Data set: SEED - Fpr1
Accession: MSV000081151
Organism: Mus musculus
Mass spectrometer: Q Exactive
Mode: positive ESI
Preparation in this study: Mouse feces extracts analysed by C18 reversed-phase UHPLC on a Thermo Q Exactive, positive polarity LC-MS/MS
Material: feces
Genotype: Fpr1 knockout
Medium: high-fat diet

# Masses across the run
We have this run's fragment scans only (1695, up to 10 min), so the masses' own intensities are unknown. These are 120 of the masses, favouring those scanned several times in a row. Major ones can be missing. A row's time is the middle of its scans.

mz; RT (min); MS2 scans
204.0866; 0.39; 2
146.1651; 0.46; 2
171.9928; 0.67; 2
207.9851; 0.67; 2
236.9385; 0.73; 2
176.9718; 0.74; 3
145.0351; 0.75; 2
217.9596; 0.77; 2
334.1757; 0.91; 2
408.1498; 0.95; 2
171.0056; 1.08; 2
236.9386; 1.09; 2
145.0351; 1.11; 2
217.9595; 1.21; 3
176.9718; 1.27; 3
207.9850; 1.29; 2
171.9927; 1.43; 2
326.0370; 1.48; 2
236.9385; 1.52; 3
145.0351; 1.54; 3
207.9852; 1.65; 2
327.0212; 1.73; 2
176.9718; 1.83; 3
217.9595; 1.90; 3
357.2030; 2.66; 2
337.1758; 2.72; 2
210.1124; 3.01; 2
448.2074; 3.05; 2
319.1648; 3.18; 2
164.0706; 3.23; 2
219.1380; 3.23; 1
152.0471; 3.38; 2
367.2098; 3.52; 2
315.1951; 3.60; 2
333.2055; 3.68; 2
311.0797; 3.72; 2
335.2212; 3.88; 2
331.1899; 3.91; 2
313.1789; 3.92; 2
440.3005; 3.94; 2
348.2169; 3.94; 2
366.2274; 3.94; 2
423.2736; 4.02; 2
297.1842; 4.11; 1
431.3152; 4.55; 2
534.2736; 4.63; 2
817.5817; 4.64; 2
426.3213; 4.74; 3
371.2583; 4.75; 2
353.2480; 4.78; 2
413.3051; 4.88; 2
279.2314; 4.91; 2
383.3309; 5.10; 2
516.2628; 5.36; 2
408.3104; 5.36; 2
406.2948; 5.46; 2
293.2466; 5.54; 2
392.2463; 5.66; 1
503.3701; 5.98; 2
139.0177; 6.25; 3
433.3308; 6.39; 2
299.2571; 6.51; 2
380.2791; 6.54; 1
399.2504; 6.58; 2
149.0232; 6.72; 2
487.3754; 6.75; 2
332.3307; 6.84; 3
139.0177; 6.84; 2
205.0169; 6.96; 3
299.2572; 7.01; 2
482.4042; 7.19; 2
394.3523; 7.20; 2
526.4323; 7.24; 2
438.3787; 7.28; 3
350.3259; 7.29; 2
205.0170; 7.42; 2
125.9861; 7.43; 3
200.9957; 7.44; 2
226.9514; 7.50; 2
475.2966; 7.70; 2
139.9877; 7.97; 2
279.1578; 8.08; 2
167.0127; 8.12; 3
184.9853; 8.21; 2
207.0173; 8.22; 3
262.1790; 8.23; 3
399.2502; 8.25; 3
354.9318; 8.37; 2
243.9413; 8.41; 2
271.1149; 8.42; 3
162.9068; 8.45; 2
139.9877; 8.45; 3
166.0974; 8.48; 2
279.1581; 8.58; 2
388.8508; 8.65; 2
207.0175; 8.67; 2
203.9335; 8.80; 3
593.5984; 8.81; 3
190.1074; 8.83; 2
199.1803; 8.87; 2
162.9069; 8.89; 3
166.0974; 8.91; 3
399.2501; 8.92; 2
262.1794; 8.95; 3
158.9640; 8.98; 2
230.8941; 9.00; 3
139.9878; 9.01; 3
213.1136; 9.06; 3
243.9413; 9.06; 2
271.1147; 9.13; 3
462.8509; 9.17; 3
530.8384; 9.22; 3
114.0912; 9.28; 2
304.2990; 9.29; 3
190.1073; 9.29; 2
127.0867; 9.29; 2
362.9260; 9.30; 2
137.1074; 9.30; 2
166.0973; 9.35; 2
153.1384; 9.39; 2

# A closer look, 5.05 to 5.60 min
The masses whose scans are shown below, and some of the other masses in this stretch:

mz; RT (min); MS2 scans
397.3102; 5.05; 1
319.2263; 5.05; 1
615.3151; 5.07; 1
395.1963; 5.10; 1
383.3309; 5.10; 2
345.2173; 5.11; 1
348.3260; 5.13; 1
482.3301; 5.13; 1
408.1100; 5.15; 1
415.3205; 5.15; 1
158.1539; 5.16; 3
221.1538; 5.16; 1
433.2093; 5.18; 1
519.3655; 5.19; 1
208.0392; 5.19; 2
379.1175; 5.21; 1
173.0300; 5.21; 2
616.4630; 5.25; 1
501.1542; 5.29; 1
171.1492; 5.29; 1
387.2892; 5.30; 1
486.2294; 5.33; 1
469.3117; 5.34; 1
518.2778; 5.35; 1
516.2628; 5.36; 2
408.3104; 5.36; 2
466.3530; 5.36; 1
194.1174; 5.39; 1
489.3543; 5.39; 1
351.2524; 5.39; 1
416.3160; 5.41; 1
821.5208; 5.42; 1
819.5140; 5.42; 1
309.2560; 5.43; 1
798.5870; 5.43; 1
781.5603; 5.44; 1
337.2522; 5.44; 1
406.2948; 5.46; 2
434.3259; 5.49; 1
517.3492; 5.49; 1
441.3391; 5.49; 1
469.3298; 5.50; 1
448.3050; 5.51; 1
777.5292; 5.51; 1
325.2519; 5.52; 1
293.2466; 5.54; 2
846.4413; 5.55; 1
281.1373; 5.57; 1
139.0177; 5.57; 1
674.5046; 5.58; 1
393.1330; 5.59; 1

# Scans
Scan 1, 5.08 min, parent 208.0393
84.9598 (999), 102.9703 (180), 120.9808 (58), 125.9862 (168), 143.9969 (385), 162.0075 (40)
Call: Reads as calcium adduct ion (CaC7H10N3O2+). Estimated probability 0.80.

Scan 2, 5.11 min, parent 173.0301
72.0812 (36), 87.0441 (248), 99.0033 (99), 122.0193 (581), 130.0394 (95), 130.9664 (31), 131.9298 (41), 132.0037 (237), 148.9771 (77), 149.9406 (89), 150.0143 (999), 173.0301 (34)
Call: No confident match or formula.

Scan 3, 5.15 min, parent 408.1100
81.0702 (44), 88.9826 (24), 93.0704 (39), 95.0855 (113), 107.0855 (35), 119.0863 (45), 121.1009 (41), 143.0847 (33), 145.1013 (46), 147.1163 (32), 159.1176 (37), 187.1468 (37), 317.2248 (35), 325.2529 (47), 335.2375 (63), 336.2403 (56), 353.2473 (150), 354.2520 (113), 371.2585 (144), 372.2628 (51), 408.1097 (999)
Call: Ion formula C18H19N5NaO3S+; adduct and structure open. This ion alone may not settle the call.

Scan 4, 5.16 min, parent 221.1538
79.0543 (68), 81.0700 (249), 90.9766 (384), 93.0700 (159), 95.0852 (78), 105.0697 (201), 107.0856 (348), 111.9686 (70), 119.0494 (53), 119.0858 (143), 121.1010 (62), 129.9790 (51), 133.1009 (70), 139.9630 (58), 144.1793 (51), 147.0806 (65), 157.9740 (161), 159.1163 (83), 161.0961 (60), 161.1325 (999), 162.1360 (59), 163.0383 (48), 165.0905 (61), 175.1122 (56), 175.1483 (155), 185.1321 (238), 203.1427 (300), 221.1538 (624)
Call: C14H21O2+; most likely C14H20O2 as [M+H]+. No structure assigned. Estimated probability 0.83.
Assigned peaks: 221.1538 C14H21O2+ precursor | 203.1427 C14H19O+ | 185.1321 C14H17+ | 175.1483 C13H19+ | 175.1122 C12H15O+ | 165.0905 C10H13O2+ | 161.1325 C12H17+ | 161.0961 C11H13O+ | 159.1163 C12H15+ | 147.0806 C10H11O+ | 133.1009 C10H13+ | 121.1010 C9H13+ | 119.0858 C9H11+ | 119.0494 C8H7O+ | 107.0856 C8H11+ | 105.0697 C8H9+ | 95.0852 C7H11+ | 93.0700 C7H9+ | 81.0700 C6H9+ | 79.0543 C6H7+

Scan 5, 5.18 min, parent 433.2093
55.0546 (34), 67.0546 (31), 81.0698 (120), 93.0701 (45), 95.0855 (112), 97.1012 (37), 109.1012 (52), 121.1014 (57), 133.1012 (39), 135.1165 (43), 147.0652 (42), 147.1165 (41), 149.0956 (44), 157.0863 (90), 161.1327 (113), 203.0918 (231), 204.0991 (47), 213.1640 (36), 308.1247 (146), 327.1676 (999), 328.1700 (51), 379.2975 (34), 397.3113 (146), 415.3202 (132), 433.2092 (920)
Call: Ion formula probably C24H30N2NaO4+. Estimated probability 0.65.
Assigned peaks: 433.2092 C24H30N2NaO4+ precursor | 327.1676 C17H24N2NaO3+ | 308.1247 C17H19NNaO3+ | 204.0991 C10H15NNaO2+ | 203.0918 C10H14NNaO2+• | 161.1327 C12H17+ | 157.0863 C8H13O3+ | 149.0956 C10H13O+ | 147.1165 C11H15+ | 147.0652 C6H11O4+ | 135.1165 C10H15+ | 121.1014 C9H13+ | 109.1012 C8H13+ | 95.0855 C7H11+ | 93.0701 C7H9+ | 81.0698 C6H9+

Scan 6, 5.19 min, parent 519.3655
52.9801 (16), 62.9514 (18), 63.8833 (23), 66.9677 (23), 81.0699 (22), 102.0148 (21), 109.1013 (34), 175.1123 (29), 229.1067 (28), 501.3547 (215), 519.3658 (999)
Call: Ion formula probably C29H52NaO6+. Estimated probability 0.84.
Assigned peaks: 519.3658 C29H52NaO6+ precursor | 501.3547 C29H50NaO5+ | 229.1067 C11H17O5+ | 175.1123 C12H15O+ | 109.1013 C8H13+ | 81.0699 C6H9+

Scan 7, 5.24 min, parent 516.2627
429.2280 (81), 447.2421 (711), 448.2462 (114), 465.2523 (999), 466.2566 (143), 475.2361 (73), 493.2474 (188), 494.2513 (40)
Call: Ranked ion formulas (unconfirmed): C25H42NO8S+ 0.69. Assuming C25H42NO8S+: assigned ions: 475.2361 C23H39O8S+, 447.2421 C22H39O7S+, 429.2280 C25H33O6+.

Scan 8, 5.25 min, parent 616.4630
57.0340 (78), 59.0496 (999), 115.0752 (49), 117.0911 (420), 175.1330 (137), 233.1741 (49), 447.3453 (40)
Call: [M+NH4]+ of C30H62O11, probably PPG (10), CC(O)COC(C)COC(C)COC(C)COC(C)COC(C)COC(C)COC(C)COC(C)COC(C)CO. Estimated probability 0.81.
Assigned peaks: 233.1741 C12H25O4+ | 175.1330 C9H19O3+ | 117.0911 C6H13O2+ | 115.0752 C6H11O2+ | 59.0496 C3H7O+ | 57.0340 C3H5O+
Chance of each structure for C30H62O11 [M+NH4]+: PPG (10), CC(O)COC(C)COC(C)COC(C)COC(C)COC(C)COC(C)COC(C)COC(C)COC(C)CO 81% | CC(O)COC(C)COC(C)COC(C)COC(C)COCC(C)OCC(C)OCC(C)OCC(C)OCC(C)O 6% | none of these 13%

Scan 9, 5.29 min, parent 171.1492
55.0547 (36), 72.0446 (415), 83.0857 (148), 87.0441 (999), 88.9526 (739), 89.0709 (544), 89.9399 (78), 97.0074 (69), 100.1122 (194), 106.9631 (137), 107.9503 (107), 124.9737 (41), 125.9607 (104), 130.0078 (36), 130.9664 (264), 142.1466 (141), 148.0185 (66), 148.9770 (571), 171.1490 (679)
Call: C9H19N2O+; most likely C9H18N2O as [M+H]+. No structure assigned. Much of the strong signal is not assigned to this ion.

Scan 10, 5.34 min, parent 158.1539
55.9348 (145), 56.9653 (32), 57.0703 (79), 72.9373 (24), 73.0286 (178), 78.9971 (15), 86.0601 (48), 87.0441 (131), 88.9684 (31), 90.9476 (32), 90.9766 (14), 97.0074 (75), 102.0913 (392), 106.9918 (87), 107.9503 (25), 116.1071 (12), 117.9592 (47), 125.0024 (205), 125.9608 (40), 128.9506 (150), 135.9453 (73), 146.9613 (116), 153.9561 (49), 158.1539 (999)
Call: C9H20NO+; most likely C9H19NO as [M+H]+. No structure assigned.

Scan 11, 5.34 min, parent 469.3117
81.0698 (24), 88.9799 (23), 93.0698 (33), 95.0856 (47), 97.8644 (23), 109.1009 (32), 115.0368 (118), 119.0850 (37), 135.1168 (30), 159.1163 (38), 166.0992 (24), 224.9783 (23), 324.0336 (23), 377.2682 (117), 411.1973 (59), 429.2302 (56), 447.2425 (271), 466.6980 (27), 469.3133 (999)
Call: By mass alone: 159.1163 C12H15+, 135.1168 C10H15+, 119.0850 C9H11+, 109.1009 C8H13+, 95.0856 C7H11+, 93.0698 C7H9+, 81.0698 C6H9+.

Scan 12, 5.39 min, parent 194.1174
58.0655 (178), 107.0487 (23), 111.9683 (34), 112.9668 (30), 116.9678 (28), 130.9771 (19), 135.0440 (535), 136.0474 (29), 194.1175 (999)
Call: Tentatively (4-carboxyphenyl)methyl-trimethylazanium, C[N+](C)(C)Cc1ccc(C(=O)O)cc1 (C11H16NO2, [M]+). Estimated probability 0.57.
Assigned peaks: 194.1175 C11H16NO2+ precursor | 135.0440 C8H7O2+ | 107.0487 C7H7O+ | 58.0655 C3H8N+
Chance of each structure for C11H16NO2 [M]+: (4-carboxyphenyl)methyl-trimethylazanium, C[N+](C)(C)Cc1ccc(C(=O)O)cc1 57% | (3-carboxyphenyl)methyl-trimethylazanium, C[N+](C)(C)Cc1cccc(C(=O)O)c1 6% | none of these 37%

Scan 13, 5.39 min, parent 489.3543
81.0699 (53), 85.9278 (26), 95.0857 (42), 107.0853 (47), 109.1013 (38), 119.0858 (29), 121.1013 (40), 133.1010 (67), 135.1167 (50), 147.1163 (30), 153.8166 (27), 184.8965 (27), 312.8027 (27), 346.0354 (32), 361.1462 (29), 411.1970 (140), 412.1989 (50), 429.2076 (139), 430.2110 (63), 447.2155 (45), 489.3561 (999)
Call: Ion formula probably C28H50NaO5+.

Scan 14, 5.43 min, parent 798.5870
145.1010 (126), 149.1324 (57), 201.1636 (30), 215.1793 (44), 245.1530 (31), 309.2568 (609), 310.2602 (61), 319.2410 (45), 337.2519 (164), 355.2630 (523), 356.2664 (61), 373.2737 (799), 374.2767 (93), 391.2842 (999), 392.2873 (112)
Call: [2M+NH4]+ of C24H38O4; probably 12-Ketolithocholic acid, CC(CCC(=O)O)C1CCC2C3CCC4CC(O)CCC4(C)C3CC(=O)C12C or a near isomer. This ion alone may not settle the call. Estimated probability 0.78.
Assigned peaks: 391.2842 C24H39O4+ | 373.2737 C24H37O3+ | 355.2630 C24H35O2+ | 337.2519 C24H33O+ | 319.2410 C24H31+ | 309.2568 C23H33+ | 215.1793 C16H23+ | 149.1324 C11H17+ | 145.1010 C11H13+

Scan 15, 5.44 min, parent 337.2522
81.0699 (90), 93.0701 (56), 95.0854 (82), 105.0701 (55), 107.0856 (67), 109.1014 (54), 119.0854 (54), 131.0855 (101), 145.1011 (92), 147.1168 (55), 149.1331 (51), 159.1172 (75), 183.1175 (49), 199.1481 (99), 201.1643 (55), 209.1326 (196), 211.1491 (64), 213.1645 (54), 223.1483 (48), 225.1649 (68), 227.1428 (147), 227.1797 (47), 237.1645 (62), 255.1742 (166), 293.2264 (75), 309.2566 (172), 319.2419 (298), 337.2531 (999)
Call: Ion formula C24H33O+; adduct and structure open. Possibly formed in the source. Estimated probability 0.90.
Assigned peaks: 337.2531 C24H33O+ precursor | 319.2419 C24H31+ | 309.2566 C23H33+ | 293.2264 C22H29+ | 255.1742 C18H23O+ | 237.1645 C18H21+ | 227.1797 C17H23+ | 227.1428 C16H19O+ | 223.1483 C17H19+ | 213.1645 C16H21+ | 209.1326 C16H17+ | 201.1643 C15H21+ | 199.1481 C15H19+ | 183.1175 C14H15+ | 159.1172 C12H15+ | 149.1331 C11H17+ | 147.1168 C11H15+ | 145.1011 C11H13+ | 131.0855 C10H11+ | 119.0854 C9H11+ | 109.1014 C8H13+ | 107.0856 C8H11+ | 105.0701 C8H9+ | 95.0854 C7H11+ | 93.0701 C7H9+ | 81.0699 C6H9+

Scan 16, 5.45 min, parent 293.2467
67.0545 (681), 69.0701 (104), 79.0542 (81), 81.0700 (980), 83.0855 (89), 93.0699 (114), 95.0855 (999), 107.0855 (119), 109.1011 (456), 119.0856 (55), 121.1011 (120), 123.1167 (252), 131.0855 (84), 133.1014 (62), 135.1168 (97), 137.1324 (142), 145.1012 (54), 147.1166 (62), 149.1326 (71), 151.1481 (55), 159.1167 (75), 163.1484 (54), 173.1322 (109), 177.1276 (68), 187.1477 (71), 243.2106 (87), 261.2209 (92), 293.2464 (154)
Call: A weak lead: FA 18:3 methyl ester, C19H32O2, [M+H]+. Estimated probability 0.84.
Assigned peaks: 293.2464 C19H33O2+ precursor | 261.2209 C18H29O+ | 243.2106 C18H27+ | 177.1276 C12H17O+ | 163.1484 C12H19+ | 159.1167 C12H15+ | 151.1481 C11H19+ | 149.1326 C11H17+ | 147.1166 C11H15+ | 145.1012 C11H13+ | 137.1324 C10H17+ | 135.1168 C10H15+ | 133.1014 C10H13+ | 131.0855 C10H11+ | 123.1167 C9H15+ | 121.1011 C9H13+ | 119.0856 C9H11+ | 109.1011 C8H13+ | 107.0855 C8H11+ | 95.0855 C7H11+ | 93.0699 C7H9+ | 83.0855 C6H11+ | 81.0700 C6H9+ | 79.0542 C6H7+ | 69.0701 C5H9+ | 67.0545 C5H7+

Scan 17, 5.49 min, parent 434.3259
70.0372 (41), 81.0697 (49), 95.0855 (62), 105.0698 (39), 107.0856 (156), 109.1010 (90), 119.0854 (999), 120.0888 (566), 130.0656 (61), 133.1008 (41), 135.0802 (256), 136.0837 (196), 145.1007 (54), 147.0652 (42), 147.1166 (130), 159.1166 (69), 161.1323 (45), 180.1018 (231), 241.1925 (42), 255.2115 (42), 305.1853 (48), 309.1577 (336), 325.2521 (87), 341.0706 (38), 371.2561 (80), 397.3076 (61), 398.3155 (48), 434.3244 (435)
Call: Ion formula probably C26H44NO4+. This ion alone may not settle the call. Estimated probability 0.88.
Assigned peaks: 434.3244 C26H44NO4+ precursor | 325.2521 C23H33O+ | 255.2115 C19H27+ | 180.1018 C10H14NO2+ | 161.1323 C12H17+ | 159.1166 C12H15+ | 147.1166 C11H15+ | 147.0652 C6H11O4+ | 145.1007 C11H13+ | 135.0802 C9H11O+ | 133.1008 C10H13+ | 130.0656 C9H8N+ | 119.0854 C9H11+ | 109.1010 C8H13+ | 107.0856 C8H11+ | 95.0855 C7H11+ | 81.0697 C6H9+

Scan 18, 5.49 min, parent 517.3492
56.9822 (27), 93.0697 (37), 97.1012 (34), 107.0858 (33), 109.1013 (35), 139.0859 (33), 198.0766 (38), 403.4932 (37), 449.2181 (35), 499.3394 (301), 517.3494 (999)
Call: Ion formula probably C29H50NaO6+. Estimated probability 0.71.
Assigned peaks: 517.3494 C29H50NaO6+ precursor | 499.3394 C29H48NaO5+ | 109.1013 C8H13+ | 107.0858 C8H11+ | 97.1012 C7H13+ | 93.0697 C7H9+

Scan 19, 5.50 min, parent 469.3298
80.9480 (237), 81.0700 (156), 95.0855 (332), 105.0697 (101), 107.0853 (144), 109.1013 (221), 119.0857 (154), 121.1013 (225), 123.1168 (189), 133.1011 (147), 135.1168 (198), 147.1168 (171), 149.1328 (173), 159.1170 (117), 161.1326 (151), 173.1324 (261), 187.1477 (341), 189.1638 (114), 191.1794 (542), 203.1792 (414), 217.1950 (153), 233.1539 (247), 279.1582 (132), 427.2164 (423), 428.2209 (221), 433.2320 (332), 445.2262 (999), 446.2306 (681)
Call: Ion formula probably C30H45O4+. Estimated probability 0.54.
Assigned peaks: 279.1582 C16H23O4+ | 233.1539 C15H21O2+ | 217.1950 C16H25+ | 203.1792 C15H23+ | 191.1794 C14H23+ | 189.1638 C14H21+ | 187.1477 C14H19+ | 173.1324 C13H17+ | 161.1326 C12H17+ | 159.1170 C12H15+ | 149.1328 C11H17+ | 147.1168 C11H15+ | 135.1168 C10H15+ | 133.1011 C10H13+ | 123.1168 C9H15+ | 121.1013 C9H13+ | 119.0857 C9H11+ | 109.1013 C8H13+ | 107.0853 C8H11+ | 105.0697 C8H9+ | 95.0855 C7H11+ | 81.0700 C6H9+

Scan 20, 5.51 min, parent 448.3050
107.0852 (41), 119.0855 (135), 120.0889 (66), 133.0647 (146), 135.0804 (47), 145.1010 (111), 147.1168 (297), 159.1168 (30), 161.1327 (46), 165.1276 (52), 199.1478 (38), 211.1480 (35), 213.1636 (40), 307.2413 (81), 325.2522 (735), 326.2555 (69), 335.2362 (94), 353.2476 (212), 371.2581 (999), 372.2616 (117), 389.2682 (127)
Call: C26H42NO5+; most likely C26H38O5 as [M+NH4]+. No structure assigned. Estimated probability 0.86.
Assigned peaks: 389.2682 C24H37O4+ | 371.2581 C24H35O3+ | 353.2476 C24H33O2+ | 335.2362 C24H31O+ | 325.2522 C23H33O+ | 307.2413 C23H31+ | 165.1276 C11H17O+ | 161.1327 C12H17+ | 147.1168 C11H15+ | 145.1010 C11H13+ | 135.0804 C9H11O+ | 133.0647 C9H9O+ | 119.0855 C9H11+ | 107.0852 C8H11+

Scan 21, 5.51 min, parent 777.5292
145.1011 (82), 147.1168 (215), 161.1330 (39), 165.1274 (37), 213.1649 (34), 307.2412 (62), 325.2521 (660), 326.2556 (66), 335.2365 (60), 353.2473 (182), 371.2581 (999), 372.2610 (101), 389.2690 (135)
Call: Ion formula C48H73O8+; adduct and structure open. Estimated probability 1.00.
Assigned peaks: 389.2690 C24H37O4+ | 371.2581 C24H35O3+ | 353.2473 C24H33O2+ | 335.2365 C24H31O+ | 325.2521 C23H33O+ | 307.2412 C23H31+ | 147.1168 C11H15+ | 145.1011 C11H13+

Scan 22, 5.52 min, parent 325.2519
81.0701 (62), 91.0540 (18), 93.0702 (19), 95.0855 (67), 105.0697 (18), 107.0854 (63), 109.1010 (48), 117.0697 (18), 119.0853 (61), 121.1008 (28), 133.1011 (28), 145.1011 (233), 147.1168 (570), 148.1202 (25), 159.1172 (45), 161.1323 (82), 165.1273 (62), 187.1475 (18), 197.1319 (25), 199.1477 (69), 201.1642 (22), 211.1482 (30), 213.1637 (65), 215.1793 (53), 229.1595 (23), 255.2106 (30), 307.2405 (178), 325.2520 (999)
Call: Ion formula C23H33O+; adduct and structure open. Estimated probability 0.99.
Assigned peaks: 325.2520 C23H33O+ precursor | 255.2106 C19H27+ | 215.1793 C16H23+ | 213.1637 C16H21+ | 211.1482 C16H19+ | 199.1477 C15H19+ | 197.1319 C15H17+ | 165.1273 C11H17O+ | 161.1323 C12H17+ | 159.1172 C12H15+ | 147.1168 C11H15+ | 145.1011 C11H13+ | 133.1011 C10H13+ | 121.1008 C9H13+ | 119.0853 C9H11+ | 109.1010 C8H13+ | 107.0854 C8H11+ | 95.0855 C7H11+ | 81.0701 C6H9+

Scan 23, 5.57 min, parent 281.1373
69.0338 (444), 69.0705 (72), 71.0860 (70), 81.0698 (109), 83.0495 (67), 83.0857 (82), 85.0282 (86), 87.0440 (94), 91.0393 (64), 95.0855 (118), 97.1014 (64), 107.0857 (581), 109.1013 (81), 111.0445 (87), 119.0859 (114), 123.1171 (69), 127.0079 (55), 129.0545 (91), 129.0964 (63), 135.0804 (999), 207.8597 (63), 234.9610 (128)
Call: Ion formula C15H21O5+; adduct and structure open. Estimated probability 1.00.
Assigned peaks: 135.0804 C9H11O+ | 129.0545 C6H9O3+ | 123.1171 C9H15+ | 119.0859 C9H11+ | 111.0445 C6H7O2+ | 109.1013 C8H13+ | 107.0857 C8H11+ | 97.1014 C7H13+ | 95.0855 C7H11+ | 91.0393 C3H7O3+ | 87.0440 C4H7O2+ | 85.0282 C4H5O2+ | 83.0857 C6H11+ | 83.0495 C5H7O+ | 81.0698 C6H9+ | 71.0860 C5H11+ | 69.0705 C5H9+ | 69.0338 C4H5O+
Chance of each structure for C15H22O6 [M+H-H2O]+: Cc1ccc(C2OC(CO)C(O)C(C(O)CO)O2)cc1C 27% | Cc1ccc(C2OCC(O)C(C(O)C(O)CO)O2)cc1C 9% | Cc1ccc(C2OCC(O)C(C(O)C(O)CO)O2)c(C)c1 7% | none of these 57%

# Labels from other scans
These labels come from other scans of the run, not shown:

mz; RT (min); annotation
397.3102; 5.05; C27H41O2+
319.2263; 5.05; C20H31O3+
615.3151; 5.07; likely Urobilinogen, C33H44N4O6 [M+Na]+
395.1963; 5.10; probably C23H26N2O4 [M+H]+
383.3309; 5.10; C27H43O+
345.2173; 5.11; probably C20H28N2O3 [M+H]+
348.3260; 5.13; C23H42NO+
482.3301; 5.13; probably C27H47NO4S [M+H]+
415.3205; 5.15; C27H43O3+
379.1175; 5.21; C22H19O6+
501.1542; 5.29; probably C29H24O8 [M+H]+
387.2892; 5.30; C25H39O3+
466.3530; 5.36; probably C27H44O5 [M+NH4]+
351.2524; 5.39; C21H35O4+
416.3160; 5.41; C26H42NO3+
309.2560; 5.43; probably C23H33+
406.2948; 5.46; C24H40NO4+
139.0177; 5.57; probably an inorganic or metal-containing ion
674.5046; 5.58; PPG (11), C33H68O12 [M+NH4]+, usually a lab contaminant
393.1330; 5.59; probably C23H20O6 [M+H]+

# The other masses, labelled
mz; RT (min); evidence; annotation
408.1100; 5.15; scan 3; probably C18H19N5NaO3S+
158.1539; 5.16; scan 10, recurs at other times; probably C9H19NO [M+H]+ (perhaps background, or a peak's tail)
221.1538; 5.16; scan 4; probably C14H20O2 [M+H]+
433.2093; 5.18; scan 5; tentatively C24H30N2NaO4+
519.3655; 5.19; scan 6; tentatively C29H52NaO6+
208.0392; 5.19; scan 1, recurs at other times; probably a calcium adduct ion (perhaps background, or a peak's tail)
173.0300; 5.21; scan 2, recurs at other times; not assigned (perhaps background, or a peak's tail)
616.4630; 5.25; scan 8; likely PPG (10), C30H62O11 [M+NH4]+, usually a lab contaminant
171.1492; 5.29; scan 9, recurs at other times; probably C9H18N2O [M+H]+ (the spectrum may be mixed) (perhaps background, or a peak's tail)
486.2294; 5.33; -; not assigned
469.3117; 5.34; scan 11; not assigned
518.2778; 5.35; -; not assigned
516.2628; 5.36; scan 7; not assigned
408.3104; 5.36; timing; probably [M+NH4]+ of the molecule that gives 798.5870 (likely 12-Ketolithocholic acid or an isomer)
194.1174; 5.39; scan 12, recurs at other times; tentatively (4-carboxyphenyl)methyl-trimethylazanium, C11H16NO2 [M]+, usually a lab contaminant (perhaps background, or a peak's tail)
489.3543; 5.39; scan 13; tentatively C28H50NaO5+
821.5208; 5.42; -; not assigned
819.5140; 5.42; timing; probably [2M+K]+ of the molecule that gives 798.5870 (likely 12-Ketolithocholic acid or an isomer)
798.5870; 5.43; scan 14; likely 12-Ketolithocholic acid or an isomer, C24H38O4 [2M+NH4]+
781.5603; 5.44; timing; probably [2M+H]+ of the molecule that gives 798.5870 (likely 12-Ketolithocholic acid or an isomer)
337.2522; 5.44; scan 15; C24H33O+
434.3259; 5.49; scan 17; tentatively C26H44NO4+
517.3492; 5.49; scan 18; tentatively C29H50NaO6+
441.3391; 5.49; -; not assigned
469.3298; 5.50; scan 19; tentatively C30H45O4+
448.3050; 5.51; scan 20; probably C26H38O5 [M+NH4]+
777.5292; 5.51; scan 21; C48H73O8+
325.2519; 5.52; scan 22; C23H33O+
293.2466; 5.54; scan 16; tentatively FA 18:3 methyl ester, C19H32O2 [M+H]+
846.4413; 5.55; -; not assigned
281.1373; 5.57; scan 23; C15H21O5+

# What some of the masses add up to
- At 5.43 min, 4 masses probably come from one molecule, likely 12-Ketolithocholic acid or an isomer (C24H38O4): 798.5870 [2M+NH4]+, 408.3104 [M+NH4]+, 781.5603 [2M+H]+ and 819.5140 [2M+K]+.